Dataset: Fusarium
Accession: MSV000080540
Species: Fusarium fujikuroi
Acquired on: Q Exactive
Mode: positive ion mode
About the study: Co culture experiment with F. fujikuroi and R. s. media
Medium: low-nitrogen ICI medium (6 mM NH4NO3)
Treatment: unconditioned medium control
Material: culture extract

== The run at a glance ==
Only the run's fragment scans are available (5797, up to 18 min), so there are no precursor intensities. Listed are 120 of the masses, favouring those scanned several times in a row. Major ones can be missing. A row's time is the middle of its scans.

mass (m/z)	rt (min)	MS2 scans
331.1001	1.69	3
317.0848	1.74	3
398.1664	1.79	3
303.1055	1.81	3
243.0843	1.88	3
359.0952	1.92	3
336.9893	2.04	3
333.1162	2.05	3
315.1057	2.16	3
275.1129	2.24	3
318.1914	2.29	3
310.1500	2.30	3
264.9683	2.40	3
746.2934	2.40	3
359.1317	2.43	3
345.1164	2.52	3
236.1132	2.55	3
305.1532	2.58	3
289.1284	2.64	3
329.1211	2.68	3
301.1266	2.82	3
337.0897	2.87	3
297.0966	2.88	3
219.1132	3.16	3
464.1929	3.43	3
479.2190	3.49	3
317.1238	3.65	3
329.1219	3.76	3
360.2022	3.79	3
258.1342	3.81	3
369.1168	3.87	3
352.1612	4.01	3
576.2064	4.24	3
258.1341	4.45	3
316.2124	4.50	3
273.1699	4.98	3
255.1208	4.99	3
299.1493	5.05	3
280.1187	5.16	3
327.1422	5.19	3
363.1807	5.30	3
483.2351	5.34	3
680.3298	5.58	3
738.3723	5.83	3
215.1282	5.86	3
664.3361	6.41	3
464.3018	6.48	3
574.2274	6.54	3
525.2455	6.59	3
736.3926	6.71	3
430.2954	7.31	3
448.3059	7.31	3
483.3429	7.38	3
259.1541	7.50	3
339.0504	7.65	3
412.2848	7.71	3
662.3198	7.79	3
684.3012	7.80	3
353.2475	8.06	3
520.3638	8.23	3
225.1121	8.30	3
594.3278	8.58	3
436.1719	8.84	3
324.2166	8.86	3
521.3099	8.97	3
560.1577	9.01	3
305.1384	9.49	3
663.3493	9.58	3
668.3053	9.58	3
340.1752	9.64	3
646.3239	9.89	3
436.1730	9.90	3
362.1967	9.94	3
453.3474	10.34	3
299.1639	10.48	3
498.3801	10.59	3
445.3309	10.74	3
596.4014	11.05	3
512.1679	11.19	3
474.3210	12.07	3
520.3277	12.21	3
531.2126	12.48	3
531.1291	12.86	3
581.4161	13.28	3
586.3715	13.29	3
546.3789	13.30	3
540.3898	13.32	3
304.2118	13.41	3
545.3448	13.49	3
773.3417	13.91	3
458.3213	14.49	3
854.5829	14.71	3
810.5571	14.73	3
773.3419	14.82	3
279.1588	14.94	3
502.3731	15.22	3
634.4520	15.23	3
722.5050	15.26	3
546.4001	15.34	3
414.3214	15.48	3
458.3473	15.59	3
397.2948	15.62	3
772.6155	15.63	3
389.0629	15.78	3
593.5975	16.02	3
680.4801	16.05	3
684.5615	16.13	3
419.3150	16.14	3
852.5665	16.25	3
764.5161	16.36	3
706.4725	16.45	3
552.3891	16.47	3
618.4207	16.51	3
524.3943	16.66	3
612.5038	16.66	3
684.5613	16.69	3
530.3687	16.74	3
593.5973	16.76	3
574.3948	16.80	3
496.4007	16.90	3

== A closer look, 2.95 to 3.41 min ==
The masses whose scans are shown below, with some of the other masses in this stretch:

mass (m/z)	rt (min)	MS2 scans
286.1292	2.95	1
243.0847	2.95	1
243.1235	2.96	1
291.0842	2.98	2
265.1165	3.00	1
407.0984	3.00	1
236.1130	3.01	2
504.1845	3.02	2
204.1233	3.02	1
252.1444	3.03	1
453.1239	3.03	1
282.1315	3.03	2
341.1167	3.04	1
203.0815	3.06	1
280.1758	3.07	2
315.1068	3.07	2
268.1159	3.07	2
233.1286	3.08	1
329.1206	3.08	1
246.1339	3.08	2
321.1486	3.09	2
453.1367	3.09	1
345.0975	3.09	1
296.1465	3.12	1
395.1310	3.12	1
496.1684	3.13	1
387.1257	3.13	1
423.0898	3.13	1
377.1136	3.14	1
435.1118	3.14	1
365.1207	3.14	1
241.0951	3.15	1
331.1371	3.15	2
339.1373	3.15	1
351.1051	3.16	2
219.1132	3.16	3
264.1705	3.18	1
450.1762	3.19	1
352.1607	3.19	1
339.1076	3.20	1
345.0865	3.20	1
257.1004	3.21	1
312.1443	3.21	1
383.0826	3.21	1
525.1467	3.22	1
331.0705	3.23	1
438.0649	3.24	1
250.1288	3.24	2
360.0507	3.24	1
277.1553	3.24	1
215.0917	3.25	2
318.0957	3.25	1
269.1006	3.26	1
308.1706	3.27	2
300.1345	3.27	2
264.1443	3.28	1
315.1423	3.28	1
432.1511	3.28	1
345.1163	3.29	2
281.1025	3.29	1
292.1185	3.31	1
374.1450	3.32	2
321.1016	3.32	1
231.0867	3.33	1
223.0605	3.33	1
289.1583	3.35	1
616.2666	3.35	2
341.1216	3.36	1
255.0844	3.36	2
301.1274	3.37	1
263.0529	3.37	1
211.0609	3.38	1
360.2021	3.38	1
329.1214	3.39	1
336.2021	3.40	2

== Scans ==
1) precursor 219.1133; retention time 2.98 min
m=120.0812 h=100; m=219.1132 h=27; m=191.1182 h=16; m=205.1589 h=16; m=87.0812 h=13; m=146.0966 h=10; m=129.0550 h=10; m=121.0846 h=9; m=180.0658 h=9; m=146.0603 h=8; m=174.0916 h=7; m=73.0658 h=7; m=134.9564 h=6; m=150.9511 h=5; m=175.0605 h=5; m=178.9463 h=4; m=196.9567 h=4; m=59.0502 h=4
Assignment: Likely formula C12H14N2O2 ([M+H]+, ion C12H15N2O2+).

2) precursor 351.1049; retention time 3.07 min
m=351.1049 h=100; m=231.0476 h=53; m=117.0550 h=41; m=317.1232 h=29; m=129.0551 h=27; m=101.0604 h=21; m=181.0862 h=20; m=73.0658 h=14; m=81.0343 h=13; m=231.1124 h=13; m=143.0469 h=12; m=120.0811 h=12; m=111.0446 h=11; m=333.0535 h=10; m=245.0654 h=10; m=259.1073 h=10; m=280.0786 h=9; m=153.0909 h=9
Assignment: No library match. No formula scored well. Fragments with one fitting formula: 120.0811 C8H10N+, 117.0550 C5H9O3+, 101.0604 C5H9O2+, 81.0343 C5H5O+, 73.0658 C4H9O+. Commonly read as 120.0811 (phenylalanine immonium), though other structures fit.

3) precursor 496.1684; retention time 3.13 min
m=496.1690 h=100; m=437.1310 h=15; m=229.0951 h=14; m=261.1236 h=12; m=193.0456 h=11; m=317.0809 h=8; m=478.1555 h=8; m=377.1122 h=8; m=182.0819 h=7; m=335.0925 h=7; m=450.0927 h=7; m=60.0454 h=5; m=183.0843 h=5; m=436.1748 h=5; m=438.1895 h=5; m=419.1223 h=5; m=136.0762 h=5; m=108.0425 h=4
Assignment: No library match. Ranked ion formulas (unconfirmed): C23H25F3N3O6+, score 0.21. Fragments with one fitting formula: 60.0454 C2H6NO+.

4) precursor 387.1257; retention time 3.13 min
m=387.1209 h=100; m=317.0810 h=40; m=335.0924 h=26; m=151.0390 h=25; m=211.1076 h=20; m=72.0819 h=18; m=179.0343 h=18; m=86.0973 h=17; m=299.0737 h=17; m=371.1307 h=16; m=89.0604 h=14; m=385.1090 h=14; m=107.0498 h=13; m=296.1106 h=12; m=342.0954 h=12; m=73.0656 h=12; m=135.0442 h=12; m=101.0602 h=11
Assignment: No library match. No formula scored well. Fragments with one fitting formula: 107.0498 C7H7O+, 89.0604 C4H9O2+, 86.0973 C5H12N+, 73.0656 C4H9O+, 72.0819 C4H10N+. Commonly read as 89.0604 (polyethylene glycol unit), 86.0973 (leucine or isoleucine immonium), though other structures fit.

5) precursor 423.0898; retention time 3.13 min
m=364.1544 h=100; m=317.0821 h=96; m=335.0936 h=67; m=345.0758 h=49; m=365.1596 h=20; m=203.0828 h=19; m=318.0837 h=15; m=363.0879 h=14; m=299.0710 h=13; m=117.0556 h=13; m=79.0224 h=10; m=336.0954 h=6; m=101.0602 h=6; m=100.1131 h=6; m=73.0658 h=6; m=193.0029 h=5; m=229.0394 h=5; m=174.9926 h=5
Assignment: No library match. No formula scored well. Fragments with one fitting formula: 117.0556 C5H9O3+, 101.0602 C5H9O2+, 100.1131 C6H14N+, 73.0658 C4H9O+.

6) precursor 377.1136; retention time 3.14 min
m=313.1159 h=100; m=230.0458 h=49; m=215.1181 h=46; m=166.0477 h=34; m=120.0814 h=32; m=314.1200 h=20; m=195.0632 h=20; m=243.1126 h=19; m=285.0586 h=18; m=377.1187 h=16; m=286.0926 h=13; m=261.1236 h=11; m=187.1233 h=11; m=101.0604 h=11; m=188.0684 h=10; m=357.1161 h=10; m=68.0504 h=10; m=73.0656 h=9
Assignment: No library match. No formula scored well. Fragments with one fitting formula: 120.0814 C8H10N+, 101.0604 C5H9O2+, 73.0656 C4H9O+, 68.0504 C4H6N+. Commonly read as 120.0814 (phenylalanine immonium), though other structures fit.

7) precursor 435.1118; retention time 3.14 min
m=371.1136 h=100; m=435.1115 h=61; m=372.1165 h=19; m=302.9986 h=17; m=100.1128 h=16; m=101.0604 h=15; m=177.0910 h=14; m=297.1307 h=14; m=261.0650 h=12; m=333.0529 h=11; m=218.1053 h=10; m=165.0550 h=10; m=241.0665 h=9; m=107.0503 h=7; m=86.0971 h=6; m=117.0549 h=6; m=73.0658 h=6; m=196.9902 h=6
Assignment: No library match. Ranked ion formulas (unconfirmed): C22H19N4O4S+, score 0.17. Fragments with one fitting formula: 117.0549 C5H9O3+, 107.0503 C7H7O+, 101.0604 C5H9O2+, 100.1128 C6H14N+, 86.0971 C5H12N+.

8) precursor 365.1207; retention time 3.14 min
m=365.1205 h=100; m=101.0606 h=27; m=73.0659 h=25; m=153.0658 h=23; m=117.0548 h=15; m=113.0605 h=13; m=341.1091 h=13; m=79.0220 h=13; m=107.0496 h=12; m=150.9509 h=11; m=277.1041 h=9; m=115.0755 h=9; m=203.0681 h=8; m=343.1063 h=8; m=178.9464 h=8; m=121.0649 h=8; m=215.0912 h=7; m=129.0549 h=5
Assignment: Likely formula C16H22O8 ([M+Na]+, ion C16H22NaO8+).

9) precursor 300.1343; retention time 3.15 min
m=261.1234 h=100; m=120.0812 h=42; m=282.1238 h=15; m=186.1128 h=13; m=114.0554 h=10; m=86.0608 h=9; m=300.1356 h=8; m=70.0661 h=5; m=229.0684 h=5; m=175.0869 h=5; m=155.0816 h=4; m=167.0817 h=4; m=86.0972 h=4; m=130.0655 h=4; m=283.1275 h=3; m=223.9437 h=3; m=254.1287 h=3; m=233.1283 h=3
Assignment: Fragments: 282.1238 C16H16N3O2+, 261.1234 C14H17N2O3+, 120.0812 C8H10N+. [M+H]+ of C16H17N3O3; a weak lead is O=C1C2CC3(O)c4ccccc4NC3N2C(=O)C2CCCN12 or something close to it.
Ranked candidates for C16H17N3O3 [M+H]+: 0.31 O=C1C2CC3(O)c4ccccc4NC3N2C(=O)C2CCCN12 | 0.69 other

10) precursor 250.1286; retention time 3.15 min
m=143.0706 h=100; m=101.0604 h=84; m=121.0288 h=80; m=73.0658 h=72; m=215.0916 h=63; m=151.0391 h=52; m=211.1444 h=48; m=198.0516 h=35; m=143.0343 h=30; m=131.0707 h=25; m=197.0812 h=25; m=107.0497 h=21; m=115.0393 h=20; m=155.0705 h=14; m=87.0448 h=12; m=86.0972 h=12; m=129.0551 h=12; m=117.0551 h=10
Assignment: Best ion formula, uncertain: C10H20NO6+. This scan alone may not settle the call.

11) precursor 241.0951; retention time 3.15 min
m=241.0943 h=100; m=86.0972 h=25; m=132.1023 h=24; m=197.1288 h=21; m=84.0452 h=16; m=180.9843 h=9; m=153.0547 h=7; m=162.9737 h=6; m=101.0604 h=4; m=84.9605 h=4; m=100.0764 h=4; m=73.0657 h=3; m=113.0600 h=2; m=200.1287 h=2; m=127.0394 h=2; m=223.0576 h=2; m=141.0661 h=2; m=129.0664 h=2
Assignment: Elutes with scan 1, and together they fit one molecule, C12H14N2O2, as [M+H]+ there and [M+Na]+ here. The ion is then C12H14N2NaO2+.

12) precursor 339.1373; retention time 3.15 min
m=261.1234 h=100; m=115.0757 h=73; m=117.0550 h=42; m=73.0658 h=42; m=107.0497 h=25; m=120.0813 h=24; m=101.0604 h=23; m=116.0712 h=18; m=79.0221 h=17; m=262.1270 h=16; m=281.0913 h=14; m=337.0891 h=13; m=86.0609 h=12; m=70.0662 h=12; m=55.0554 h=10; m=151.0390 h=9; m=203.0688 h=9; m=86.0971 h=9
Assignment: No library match. Ranked ion formulas (unconfirmed): C16H23N2O4S+, score 0.33. Fragments with one fitting formula: 120.0813 C8H10N+, 117.0550 C5H9O3+, 107.0497 C7H7O+, 101.0604 C5H9O2+, 73.0658 C4H9O+. Commonly read as 120.0813 (phenylalanine immonium), though other structures fit.

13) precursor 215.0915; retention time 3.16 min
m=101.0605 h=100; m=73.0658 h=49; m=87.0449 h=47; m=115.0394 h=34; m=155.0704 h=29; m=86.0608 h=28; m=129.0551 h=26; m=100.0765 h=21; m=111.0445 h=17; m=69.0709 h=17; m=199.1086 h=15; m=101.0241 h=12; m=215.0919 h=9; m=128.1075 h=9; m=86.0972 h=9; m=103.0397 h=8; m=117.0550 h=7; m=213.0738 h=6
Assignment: Best ion formula, uncertain: C10H15O5+. This scan alone may not settle the call.

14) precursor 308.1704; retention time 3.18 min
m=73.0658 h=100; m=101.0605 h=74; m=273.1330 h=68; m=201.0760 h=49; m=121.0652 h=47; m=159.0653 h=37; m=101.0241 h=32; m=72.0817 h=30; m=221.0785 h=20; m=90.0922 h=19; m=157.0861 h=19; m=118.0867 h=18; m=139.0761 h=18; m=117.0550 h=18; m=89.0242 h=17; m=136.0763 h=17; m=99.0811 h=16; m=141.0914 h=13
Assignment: Best ion formula, uncertain: C13H26NO7+.

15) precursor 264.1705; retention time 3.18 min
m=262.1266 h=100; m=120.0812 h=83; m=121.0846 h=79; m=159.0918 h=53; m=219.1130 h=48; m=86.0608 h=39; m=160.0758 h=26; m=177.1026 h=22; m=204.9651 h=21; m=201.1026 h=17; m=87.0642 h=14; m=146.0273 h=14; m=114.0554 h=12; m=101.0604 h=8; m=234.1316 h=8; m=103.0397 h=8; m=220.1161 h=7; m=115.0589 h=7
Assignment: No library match. No formula scored well. Neutral losses: C2H7N to 219.1130. Fragments with one fitting formula: 159.0918 C10H11N2+, 120.0812 C8H10N+, 114.0554 C5H8NO2+, 101.0604 C5H9O2+, 86.0608 C4H8NO+. Commonly read as 159.0918 (tryptophan immonium), 120.0812 (phenylalanine immonium), though other structures fit.

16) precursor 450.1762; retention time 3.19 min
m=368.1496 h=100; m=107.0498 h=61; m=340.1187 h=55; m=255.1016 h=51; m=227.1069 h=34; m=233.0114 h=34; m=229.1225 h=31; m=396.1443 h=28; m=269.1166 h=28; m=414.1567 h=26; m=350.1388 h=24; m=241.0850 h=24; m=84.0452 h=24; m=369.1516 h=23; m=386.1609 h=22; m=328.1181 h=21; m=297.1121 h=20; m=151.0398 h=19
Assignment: Likely formula C22H27NO9 ([M+H]+, ion C22H28NO9+).

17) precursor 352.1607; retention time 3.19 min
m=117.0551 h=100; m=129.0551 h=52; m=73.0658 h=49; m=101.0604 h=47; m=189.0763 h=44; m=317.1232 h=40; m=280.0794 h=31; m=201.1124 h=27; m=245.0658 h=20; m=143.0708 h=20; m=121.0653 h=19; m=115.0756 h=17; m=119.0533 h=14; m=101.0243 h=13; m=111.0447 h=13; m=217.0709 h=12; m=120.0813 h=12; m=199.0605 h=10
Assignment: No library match. Ranked ion formulas (unconfirmed): C14H26NO9+, score 0.69. Fragments with one fitting formula: 117.0551 C5H9O3+, 111.0447 C6H7O2+, 101.0604 C5H9O2+, 101.0243 C4H5O3+, 73.0658 C4H9O+.

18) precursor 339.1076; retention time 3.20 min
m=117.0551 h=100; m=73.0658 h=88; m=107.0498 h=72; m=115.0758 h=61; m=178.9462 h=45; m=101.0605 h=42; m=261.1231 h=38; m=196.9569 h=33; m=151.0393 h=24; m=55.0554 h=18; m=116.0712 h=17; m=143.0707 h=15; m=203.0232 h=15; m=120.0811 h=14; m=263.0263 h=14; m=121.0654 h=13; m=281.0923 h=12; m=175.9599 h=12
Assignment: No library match. No formula scored well. Fragments with one fitting formula: 117.0551 C5H9O3+, 107.0498 C7H7O+, 101.0605 C5H9O2+, 73.0658 C4H9O+, 55.0554 C4H7+.

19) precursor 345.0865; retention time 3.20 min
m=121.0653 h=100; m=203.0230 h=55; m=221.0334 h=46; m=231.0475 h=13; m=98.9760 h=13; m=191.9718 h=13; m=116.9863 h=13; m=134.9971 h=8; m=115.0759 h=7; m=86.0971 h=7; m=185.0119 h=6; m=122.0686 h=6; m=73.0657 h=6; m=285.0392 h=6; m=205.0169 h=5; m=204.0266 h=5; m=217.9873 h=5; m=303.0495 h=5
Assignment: Likely metal adduct ion.

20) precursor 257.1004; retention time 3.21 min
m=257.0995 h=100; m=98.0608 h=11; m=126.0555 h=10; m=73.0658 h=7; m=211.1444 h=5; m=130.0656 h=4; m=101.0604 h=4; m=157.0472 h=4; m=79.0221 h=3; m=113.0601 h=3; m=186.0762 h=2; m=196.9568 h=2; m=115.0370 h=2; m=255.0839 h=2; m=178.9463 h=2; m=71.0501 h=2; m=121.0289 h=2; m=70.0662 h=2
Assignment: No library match. No formula scored well. Fragments with one fitting formula: 130.0656 C9H8N+, 101.0604 C5H9O2+, 98.0608 C5H8NO+, 73.0658 C4H9O+, 71.0501 C4H7O+. Commonly read as 130.0656 (indole methylene), though other structures fit.

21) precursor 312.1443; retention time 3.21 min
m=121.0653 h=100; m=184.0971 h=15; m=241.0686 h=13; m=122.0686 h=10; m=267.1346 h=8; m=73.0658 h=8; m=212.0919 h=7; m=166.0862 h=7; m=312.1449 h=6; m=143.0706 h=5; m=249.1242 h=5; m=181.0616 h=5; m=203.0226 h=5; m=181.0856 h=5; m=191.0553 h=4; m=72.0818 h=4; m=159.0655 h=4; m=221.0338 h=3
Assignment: Assigned product ions: 184.0971 C9H14NO3+, 121.0653 C8H9O+, 73.0658 C4H9O+. Best ion formula, uncertain: C15H22NO6+.

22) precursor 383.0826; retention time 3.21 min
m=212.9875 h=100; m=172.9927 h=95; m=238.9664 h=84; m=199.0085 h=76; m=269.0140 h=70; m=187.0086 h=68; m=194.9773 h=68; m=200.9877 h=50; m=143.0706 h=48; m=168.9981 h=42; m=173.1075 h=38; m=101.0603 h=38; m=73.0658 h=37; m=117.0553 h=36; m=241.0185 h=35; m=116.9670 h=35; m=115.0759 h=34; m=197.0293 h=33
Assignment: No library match. No formula scored well. Fragments with one fitting formula: 173.1075 C11H13N2+, 117.0553 C5H9O3+, 101.0603 C5H9O2+, 73.0658 C4H9O+.

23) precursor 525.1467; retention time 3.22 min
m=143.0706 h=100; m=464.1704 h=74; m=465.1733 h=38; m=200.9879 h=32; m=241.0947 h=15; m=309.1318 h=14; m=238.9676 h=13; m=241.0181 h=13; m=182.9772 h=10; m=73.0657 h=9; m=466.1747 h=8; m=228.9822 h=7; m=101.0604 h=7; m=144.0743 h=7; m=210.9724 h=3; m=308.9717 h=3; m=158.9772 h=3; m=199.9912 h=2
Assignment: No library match. No formula scored well. Fragments with one fitting formula: 101.0604 C5H9O2+, 73.0657 C4H9O+.

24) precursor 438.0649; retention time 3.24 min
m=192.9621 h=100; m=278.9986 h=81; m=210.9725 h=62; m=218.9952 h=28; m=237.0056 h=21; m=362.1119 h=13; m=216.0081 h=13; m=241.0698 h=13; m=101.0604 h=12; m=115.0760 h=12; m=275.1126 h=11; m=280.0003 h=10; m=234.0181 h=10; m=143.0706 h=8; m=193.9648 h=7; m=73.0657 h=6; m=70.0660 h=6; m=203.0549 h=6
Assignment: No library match. No formula scored well. Fragments with one fitting formula: 115.0760 C6H11O2+, 101.0604 C5H9O2+, 73.0657 C4H9O+, 70.0660 C4H8N+.

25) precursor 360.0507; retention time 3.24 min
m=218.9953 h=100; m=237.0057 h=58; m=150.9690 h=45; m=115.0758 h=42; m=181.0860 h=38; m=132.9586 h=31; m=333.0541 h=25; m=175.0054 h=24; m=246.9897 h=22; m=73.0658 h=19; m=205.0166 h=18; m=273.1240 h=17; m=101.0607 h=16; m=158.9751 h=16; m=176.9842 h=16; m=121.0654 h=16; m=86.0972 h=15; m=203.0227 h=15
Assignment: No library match. Ranked ion formulas (unconfirmed): C12H14N3O8S+, score 0.09. Fragments with one fitting formula: 121.0654 C8H9O+, 101.0607 C5H9O2+, 86.0972 C5H12N+, 73.0658 C4H9O+. Commonly read as 86.0972 (leucine or isoleucine immonium), though other structures fit.

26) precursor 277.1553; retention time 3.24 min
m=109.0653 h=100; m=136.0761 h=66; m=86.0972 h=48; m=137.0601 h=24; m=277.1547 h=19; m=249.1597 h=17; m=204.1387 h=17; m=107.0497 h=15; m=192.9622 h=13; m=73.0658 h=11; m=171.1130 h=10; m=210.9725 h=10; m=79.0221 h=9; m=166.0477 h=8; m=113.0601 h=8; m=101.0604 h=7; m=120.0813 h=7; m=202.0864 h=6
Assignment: Assigned product ions: 249.1597 C14H21N2O2+, 204.1387 C13H18NO+, 137.0601 C8H9O2+, 136.0761 C8H10NO+, 109.0653 C7H9O+, 86.0972 C5H12N+. Likely formula C15H20N2O3 ([M+H]+, ion C15H21N2O3+). Class: Carboxylic acids and derivatives.

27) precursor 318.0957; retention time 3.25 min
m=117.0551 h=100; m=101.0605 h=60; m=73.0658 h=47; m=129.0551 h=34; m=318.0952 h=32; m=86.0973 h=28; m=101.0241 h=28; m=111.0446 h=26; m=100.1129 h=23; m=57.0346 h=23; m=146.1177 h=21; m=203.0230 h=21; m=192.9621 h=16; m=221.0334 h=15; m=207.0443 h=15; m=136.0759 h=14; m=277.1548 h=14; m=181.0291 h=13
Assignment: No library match. Ranked ion formulas (unconfirmed): C16H16NO6+, score 0.40. Fragments with one fitting formula: 117.0551 C5H9O3+, 101.0605 C5H9O2+, 101.0241 C4H5O3+, 86.0973 C5H12N+, 73.0658 C4H9O+. Commonly read as 86.0973 (leucine or isoleucine immonium), though other structures fit.

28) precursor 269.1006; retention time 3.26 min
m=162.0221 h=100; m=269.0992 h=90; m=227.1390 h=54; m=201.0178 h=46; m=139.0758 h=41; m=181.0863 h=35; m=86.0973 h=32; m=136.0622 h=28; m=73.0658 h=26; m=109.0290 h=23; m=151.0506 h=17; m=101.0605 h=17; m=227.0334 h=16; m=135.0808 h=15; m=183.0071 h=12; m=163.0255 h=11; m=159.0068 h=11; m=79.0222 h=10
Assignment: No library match. No formula scored well. Fragments with one fitting formula: 109.0290 C6H5O2+, 101.0605 C5H9O2+, 86.0973 C5H12N+, 73.0658 C4H9O+. Commonly read as 86.0973 (leucine or isoleucine immonium), though other structures fit.

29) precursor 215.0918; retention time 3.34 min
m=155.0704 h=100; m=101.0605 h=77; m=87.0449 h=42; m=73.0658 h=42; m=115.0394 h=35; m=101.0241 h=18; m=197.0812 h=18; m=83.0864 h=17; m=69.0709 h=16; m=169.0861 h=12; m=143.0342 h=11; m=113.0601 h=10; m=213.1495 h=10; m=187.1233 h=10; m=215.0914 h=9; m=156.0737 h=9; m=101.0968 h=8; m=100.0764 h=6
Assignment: Best ion formula, uncertain: C10H15O5+.

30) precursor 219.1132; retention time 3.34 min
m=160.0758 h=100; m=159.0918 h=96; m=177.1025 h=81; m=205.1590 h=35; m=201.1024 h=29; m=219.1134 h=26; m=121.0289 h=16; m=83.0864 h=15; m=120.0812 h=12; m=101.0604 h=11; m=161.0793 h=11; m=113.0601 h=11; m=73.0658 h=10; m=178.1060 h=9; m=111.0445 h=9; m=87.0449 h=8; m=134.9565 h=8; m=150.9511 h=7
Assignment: Fragment formulas: 201.1024 C12H13N2O+, 177.1025 C10H13N2O+, 160.0758 C10H10NO+, 159.0918 C10H11N2+, 121.0289 C7H5O2+, 83.0864 C6H11+. Likely formula C12H14N2O2 ([M+H]+, ion C12H15N2O2+).

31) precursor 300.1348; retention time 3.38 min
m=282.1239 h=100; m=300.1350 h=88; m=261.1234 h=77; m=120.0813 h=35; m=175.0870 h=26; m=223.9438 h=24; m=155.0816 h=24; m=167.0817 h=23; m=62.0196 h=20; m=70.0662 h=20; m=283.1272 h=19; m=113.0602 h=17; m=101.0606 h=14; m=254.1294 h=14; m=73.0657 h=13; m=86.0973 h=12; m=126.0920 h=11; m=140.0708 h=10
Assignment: Likely formula C16H17N3O3 ([M+H]+, ion C16H18N3O3+).
Ranked candidates for C16H17N3O3 [M+H]+: 0.43 O=C1C2CC3(O)c4ccccc4NC3N2C(=O)C2CCCN12 | 0.57 other

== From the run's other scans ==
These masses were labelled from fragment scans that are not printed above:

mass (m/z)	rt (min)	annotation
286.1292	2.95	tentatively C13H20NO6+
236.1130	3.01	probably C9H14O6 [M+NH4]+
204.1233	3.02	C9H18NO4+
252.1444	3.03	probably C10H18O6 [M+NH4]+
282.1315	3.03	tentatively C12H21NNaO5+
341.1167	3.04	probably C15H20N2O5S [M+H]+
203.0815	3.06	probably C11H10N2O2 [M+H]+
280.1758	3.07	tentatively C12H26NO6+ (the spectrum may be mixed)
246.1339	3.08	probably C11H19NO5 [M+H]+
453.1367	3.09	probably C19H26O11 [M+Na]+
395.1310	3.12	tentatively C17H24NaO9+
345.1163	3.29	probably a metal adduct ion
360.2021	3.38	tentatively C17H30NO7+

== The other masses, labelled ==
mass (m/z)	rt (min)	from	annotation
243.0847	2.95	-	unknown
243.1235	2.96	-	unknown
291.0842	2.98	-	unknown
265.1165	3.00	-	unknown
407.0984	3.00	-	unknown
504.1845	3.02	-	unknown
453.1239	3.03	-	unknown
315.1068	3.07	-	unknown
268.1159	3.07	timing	probably [M+Na]+ of the molecule that gives 246.1339 (C11H19NO5)
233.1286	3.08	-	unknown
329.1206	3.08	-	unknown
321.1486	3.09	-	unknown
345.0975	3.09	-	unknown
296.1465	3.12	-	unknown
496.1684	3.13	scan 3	unknown
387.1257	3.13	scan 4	unknown
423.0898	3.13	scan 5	unknown
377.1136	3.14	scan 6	unknown
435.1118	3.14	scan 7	unknown
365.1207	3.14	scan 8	probably C16H22O8 [M+Na]+
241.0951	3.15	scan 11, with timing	probably [M+Na]+ of the molecule that gives 219.1132 (C12H14N2O2)
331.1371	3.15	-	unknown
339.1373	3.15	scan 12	unknown
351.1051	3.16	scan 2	unknown
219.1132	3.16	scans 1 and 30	probably C12H14N2O2 [M+H]+
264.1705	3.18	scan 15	unknown
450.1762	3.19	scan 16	probably C22H27NO9 [M+H]+
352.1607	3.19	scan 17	unknown
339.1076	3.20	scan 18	unknown
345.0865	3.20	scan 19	probably a metal adduct ion
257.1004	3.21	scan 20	unknown
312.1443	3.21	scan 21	tentatively C15H22NO6+
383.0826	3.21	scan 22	unknown
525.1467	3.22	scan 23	unknown
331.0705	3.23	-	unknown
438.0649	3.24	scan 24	unknown
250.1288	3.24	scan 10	tentatively C10H20NO6+
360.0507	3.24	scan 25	unknown
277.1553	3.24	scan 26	probably C15H20N2O3 [M+H]+
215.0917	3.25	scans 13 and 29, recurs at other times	tentatively C10H15O5+ (perhaps background, or a peak's tail)
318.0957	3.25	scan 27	unknown
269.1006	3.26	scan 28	unknown
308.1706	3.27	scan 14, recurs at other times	tentatively C13H26NO7+ (perhaps background, or a peak's tail)
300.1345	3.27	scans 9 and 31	tentatively O=C1C2CC3(O)c4ccccc4NC3N2C(=O)C2CCCN12 or an isomer, C16H17N3O3 [M+H]+
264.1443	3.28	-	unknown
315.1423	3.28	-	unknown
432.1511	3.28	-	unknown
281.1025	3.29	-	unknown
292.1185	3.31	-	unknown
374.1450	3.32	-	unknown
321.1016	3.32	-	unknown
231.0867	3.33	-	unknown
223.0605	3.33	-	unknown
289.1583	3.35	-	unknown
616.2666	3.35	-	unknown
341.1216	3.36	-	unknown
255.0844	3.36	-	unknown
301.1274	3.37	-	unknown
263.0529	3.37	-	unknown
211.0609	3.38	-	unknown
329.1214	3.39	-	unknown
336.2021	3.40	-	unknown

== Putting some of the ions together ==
- At 3.08 min, 2 masses probably come from one molecule, C11H19NO5: 246.1339 [M+H]+ and 268.1159 [M+Na]+.
- At 3.16 min, 2 masses probably come from one molecule, C12H14N2O2: 219.1132 [M+H]+ and 241.0951 [M+Na]+.